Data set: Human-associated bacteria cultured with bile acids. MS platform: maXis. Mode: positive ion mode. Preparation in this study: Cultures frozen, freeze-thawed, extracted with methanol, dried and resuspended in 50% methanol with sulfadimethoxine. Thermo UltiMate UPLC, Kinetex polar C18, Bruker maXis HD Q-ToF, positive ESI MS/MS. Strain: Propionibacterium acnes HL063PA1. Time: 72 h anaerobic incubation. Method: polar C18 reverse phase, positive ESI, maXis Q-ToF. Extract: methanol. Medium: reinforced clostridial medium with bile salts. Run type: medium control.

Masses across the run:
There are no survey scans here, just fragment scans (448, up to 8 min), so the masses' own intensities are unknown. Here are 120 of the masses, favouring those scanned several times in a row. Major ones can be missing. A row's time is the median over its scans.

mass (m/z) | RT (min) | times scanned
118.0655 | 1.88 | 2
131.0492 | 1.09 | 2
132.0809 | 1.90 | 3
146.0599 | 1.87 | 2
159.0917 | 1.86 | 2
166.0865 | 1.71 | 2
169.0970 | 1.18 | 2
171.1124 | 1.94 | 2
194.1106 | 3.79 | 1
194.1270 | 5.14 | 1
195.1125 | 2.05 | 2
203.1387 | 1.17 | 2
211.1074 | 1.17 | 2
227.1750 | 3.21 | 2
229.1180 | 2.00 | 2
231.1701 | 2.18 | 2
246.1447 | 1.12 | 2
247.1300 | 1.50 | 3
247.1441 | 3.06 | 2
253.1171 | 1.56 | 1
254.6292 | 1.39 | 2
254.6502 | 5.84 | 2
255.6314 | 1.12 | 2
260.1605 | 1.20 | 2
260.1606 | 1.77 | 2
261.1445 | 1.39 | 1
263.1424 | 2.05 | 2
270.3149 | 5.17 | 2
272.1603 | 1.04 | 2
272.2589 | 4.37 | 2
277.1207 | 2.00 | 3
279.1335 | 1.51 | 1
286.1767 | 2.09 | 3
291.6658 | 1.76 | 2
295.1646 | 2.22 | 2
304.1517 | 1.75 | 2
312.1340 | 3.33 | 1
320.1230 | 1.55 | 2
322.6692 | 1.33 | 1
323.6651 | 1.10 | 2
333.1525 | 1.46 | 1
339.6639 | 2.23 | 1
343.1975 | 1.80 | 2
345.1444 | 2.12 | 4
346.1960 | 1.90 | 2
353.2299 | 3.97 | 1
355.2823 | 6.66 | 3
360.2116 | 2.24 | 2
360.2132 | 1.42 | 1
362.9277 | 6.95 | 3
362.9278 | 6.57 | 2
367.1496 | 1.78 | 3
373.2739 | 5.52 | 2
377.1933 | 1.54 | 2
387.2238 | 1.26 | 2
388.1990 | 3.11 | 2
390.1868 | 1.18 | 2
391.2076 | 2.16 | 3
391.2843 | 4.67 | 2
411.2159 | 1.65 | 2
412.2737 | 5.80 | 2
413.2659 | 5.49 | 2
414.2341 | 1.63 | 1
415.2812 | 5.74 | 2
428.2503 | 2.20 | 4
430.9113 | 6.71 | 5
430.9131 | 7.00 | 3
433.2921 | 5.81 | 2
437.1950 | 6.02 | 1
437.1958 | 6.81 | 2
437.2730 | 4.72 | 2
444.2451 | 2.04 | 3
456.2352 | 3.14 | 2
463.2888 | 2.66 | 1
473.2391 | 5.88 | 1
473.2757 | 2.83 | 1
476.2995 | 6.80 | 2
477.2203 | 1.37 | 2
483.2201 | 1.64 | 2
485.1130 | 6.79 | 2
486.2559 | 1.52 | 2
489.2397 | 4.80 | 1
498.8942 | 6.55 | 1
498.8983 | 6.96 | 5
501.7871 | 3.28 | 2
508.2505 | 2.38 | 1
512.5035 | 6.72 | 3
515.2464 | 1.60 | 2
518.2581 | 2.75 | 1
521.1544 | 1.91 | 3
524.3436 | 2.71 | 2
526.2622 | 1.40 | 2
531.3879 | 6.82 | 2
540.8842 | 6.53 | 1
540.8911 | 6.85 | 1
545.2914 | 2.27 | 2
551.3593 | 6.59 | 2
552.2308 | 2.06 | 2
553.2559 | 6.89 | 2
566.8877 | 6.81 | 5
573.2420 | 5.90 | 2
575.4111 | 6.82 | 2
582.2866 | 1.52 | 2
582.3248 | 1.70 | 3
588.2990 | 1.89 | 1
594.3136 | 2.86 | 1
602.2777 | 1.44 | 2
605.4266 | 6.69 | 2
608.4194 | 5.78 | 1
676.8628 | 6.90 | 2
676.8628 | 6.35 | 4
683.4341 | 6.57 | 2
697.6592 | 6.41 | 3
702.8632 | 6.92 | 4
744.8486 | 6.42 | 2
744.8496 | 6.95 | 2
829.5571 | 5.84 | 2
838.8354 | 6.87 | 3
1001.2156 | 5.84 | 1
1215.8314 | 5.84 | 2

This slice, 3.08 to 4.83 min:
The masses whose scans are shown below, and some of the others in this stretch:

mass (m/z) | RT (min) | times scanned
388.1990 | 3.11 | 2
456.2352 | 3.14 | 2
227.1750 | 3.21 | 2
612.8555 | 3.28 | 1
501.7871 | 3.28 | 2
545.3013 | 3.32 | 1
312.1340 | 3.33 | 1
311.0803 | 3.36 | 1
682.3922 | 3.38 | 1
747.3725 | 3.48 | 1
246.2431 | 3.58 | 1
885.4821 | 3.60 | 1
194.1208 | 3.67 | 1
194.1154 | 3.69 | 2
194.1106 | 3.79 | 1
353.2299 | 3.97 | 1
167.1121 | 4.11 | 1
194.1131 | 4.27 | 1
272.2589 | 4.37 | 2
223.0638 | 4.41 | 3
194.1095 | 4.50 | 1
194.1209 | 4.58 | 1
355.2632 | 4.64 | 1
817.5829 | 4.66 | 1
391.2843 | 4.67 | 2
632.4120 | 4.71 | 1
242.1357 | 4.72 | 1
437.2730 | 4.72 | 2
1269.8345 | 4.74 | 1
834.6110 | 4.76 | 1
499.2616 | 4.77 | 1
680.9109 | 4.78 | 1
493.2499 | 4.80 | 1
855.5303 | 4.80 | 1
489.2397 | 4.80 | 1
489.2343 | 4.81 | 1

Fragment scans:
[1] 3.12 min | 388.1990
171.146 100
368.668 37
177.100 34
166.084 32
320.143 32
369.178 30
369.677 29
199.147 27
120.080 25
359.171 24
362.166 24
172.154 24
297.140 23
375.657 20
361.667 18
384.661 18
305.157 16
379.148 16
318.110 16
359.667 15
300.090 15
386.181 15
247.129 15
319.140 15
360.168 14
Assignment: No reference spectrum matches. No formula scored well. Losses from the precursor: C2H4 to 360.168. Fragments with one fitting formula: 120.080 C8H10N+.

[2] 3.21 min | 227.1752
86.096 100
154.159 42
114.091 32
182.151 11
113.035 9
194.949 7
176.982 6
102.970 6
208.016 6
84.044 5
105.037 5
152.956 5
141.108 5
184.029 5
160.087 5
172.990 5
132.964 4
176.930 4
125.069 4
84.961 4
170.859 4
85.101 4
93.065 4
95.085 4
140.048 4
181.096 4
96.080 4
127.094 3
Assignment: Likely formula C12H22N2O2 ([M+H]+, ion C12H23N2O2+). Class: Carboxylic acids and derivatives. This scan alone may not settle the call.
Assigned peaks: 154.159 C10H20N+ | 114.091 C6H12NO+ | 113.035 C4H5N2O2+ | 86.096 C5H12N+ | 84.044 C4H6NO+
Structure candidates for C12H22N2O2 [M+H]+, most likely first: Cyclo(L-leucyl-leucyl), CC(C)CC1NC(=O)C(CC(C)C)NC1=O (0.46) | Cyclo-(Leu-Ile), CCC(C)C1N=C(O)C(CC(C)C)N=C1O (0.04) | something else (0.50)

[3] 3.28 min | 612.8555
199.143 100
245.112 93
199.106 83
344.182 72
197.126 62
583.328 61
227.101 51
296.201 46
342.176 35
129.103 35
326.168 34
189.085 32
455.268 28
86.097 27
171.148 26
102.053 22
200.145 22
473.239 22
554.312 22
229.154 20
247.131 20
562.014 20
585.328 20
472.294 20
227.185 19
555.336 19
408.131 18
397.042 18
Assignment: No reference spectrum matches. No formula scored well. Fragments with one fitting formula: 129.103 C6H13N2O+, 86.097 C5H12N+.

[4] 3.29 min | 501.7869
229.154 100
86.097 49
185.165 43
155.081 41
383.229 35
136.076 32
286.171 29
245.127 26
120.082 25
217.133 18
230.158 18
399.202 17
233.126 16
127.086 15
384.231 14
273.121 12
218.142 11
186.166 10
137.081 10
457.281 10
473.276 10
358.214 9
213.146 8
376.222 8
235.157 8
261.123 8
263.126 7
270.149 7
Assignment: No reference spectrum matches. No formula scored well. Fragments with one fitting formula: 136.076 C8H10NO+, 120.082 C8H10N+, 86.097 C5H12N+.

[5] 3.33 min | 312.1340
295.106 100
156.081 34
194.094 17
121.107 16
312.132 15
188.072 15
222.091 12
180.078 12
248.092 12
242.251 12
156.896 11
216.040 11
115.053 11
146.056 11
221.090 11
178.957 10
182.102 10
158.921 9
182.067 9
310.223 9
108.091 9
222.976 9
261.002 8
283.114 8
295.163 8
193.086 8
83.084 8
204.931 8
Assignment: Likely formula C17H17N3O3 ([M+H]+, ion C17H18N3O3+).
Assigned peaks: 312.132 C17H18N3O3+ (precursor) | 295.106 C17H15N2O3+ | 222.091 C15H12NO+ | 216.040 C10H6N3O3+ | 194.094 C11H14O3+• | 193.086 C11H13O3+ | 180.078 C10H12O3+• | 156.081 C11H10N+ | 146.056 C4H8N3O3+ | 115.053 C9H7+

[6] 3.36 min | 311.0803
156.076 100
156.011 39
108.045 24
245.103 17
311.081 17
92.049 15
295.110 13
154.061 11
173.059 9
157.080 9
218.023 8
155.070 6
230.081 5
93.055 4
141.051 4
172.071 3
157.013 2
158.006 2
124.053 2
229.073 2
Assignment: [M+H]+ of C12H14N4O4S, probably Sulfadimethoxine, COc1cc(NS(=O)(=O)c2ccc(N)cc2)nc(OC)n1.
Assigned peaks: 311.081 C12H15N4O4S+ (precursor) | 245.103 C12H13N4O2+ | 218.023 C6H8N3O4S+ (*S(=O)(=O)Nc1cc(OC)nc(OC)n1) | 156.076 C6H10N3O2+ (*Nc1cc(OC)nc(OC)n1) | 156.011 C6H6NO2S+ (*S(=O)(=O)c1ccc(N)cc1) | 155.070 C8H11O3+ | 154.061 C6H8N3O2+ (*Nc1cc(OC)nc(OC)n1) | 108.045 C6H6NO+ | 92.049 C6H6N+ (*c1ccc(N)cc1)
Structure candidates for C12H14N4O4S [M+H]+, most likely first: Sulfadimethoxine, COc1cc(NS(=O)(=O)c2ccc(N)cc2)nc(OC)n1 (0.77) | sulphamoprine, COc1cc(OC)nc(NS(=O)(=O)c2ccc(N)cc2)n1 (0.09) | Sulfadoxine, COc1ncnc(NS(=O)(=O)c2ccc(N)cc2)c1OC (0.05) | something else (0.09)

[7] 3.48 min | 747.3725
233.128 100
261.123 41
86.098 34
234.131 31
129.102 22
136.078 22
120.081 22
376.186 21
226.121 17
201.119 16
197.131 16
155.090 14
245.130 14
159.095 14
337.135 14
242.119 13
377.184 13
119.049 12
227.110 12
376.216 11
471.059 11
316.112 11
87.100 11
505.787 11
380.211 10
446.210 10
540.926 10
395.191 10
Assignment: Likely formula C39H50N6O9 ([M+H]+, ion C39H51N6O9+). This scan alone may not settle the call.
Assigned peaks: 380.211 C26H26N3+ | 376.216 C24H28N2O2+• | 376.186 C19H26N3O5+ | 261.123 C14H17N2O3+ | 245.130 C14H17N2O2+ | 242.119 C15H16NO2+ | 233.128 C13H17N2O2+ | 129.102 C6H13N2O+ | 120.081 C8H10N+ | 119.049 C8H7O+

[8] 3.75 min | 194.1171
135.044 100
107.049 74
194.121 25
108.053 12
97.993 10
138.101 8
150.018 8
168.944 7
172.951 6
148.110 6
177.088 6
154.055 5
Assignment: Ion formula C11H16NO2+; adduct and structure open. This scan alone may not settle the call.
Assigned peaks: 135.044 C8H7O2+ | 107.049 C7H7O+

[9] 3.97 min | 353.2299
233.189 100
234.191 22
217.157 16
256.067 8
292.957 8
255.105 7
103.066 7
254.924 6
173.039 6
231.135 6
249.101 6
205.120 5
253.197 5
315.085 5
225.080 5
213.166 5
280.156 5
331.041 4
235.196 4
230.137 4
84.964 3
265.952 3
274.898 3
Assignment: Ion formula probably C20H33O5+. This scan alone may not settle the call.
Assigned peaks: 253.197 C19H25+ | 233.189 C16H25O+

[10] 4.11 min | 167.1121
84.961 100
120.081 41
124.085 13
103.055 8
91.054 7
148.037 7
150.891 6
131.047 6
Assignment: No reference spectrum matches. No formula scored well.

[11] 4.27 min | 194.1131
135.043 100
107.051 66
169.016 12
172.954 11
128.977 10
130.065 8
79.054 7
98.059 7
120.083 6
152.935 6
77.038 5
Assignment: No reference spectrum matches. No formula scored well.

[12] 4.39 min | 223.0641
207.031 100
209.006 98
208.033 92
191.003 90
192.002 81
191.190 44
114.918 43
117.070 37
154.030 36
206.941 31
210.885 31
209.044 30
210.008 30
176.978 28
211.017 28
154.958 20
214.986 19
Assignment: Ion formula probably C9H19S3+. This scan alone may not settle the call. Much of the strong signal is not assigned to this ion.

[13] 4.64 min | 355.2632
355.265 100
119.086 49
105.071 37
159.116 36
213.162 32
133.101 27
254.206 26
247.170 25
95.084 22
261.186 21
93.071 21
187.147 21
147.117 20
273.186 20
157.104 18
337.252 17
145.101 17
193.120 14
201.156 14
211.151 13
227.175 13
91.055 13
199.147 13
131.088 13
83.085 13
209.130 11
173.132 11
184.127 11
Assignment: Ion formula C24H35O2+; adduct and structure open.

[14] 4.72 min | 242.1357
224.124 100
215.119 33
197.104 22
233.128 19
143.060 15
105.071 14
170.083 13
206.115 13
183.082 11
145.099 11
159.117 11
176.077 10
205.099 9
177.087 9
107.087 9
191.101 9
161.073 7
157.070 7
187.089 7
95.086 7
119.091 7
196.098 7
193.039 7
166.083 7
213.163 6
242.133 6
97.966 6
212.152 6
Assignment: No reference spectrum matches. No formula scored well. Losses from the precursor: 2 H2O to 206.115.

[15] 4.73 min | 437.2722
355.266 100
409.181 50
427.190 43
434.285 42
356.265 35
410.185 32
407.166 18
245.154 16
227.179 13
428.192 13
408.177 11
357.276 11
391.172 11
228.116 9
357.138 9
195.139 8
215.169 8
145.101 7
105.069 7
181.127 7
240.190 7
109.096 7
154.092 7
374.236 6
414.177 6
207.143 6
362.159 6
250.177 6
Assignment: Ion formula probably C25H41O4S+. This scan alone may not settle the call. Much of the strong signal is not assigned to this ion.

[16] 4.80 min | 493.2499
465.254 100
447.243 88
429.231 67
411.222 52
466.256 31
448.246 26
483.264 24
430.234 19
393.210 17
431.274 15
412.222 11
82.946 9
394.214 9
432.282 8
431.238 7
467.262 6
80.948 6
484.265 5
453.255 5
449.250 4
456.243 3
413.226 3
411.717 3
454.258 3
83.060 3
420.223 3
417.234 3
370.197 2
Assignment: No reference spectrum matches. No formula scored well. Losses from the precursor: CO to 465.254, CH2O2 to 447.243.

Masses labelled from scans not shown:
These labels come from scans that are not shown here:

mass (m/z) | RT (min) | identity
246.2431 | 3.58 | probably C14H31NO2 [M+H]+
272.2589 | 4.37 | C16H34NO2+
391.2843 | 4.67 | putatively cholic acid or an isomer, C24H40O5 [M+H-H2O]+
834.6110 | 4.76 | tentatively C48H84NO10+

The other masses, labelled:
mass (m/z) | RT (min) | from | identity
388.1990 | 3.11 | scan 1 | unknown
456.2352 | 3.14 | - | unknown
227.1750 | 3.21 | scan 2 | probably C12H22N2O2 [M+H]+
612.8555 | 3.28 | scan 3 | unknown
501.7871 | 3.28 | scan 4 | unknown
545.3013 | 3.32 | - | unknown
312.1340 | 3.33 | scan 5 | probably C17H17N3O3 [M+H]+
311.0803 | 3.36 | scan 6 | likely Sulfadimethoxine, C12H14N4O4S [M+H]+, often an added standard
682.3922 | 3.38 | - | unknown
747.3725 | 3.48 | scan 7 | probably C39H50N6O9 [M+H]+
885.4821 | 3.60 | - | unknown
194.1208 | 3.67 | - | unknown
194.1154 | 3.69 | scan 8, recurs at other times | probably C11H16NO2+ (perhaps background, or a peak's tail)
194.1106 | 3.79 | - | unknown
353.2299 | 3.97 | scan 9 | tentatively C20H33O5+
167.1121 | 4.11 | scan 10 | unknown
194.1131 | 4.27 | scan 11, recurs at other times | unknown (perhaps background, or a peak's tail)
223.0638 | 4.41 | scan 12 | tentatively C9H19S3+ (the spectrum may be mixed)
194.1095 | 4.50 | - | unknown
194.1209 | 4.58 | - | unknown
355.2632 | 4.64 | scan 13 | probably C24H35O2+
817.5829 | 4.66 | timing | probably [2M+H]+ of the molecule that gives 391.2843 (putatively cholic acid or an isomer)
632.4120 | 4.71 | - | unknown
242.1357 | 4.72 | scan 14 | unknown
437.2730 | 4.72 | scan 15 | tentatively C25H41O4S+ (the spectrum may be mixed)
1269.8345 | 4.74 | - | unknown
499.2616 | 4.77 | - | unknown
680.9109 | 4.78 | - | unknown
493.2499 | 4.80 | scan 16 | unknown
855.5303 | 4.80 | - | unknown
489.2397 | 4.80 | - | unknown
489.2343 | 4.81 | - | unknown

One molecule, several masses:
- At 4.67 min, 2 masses probably come from one molecule, putatively cholic acid or an isomer (C24H40O5): 391.2843 [M+H-H2O]+ and 817.5829 [2M+H]+.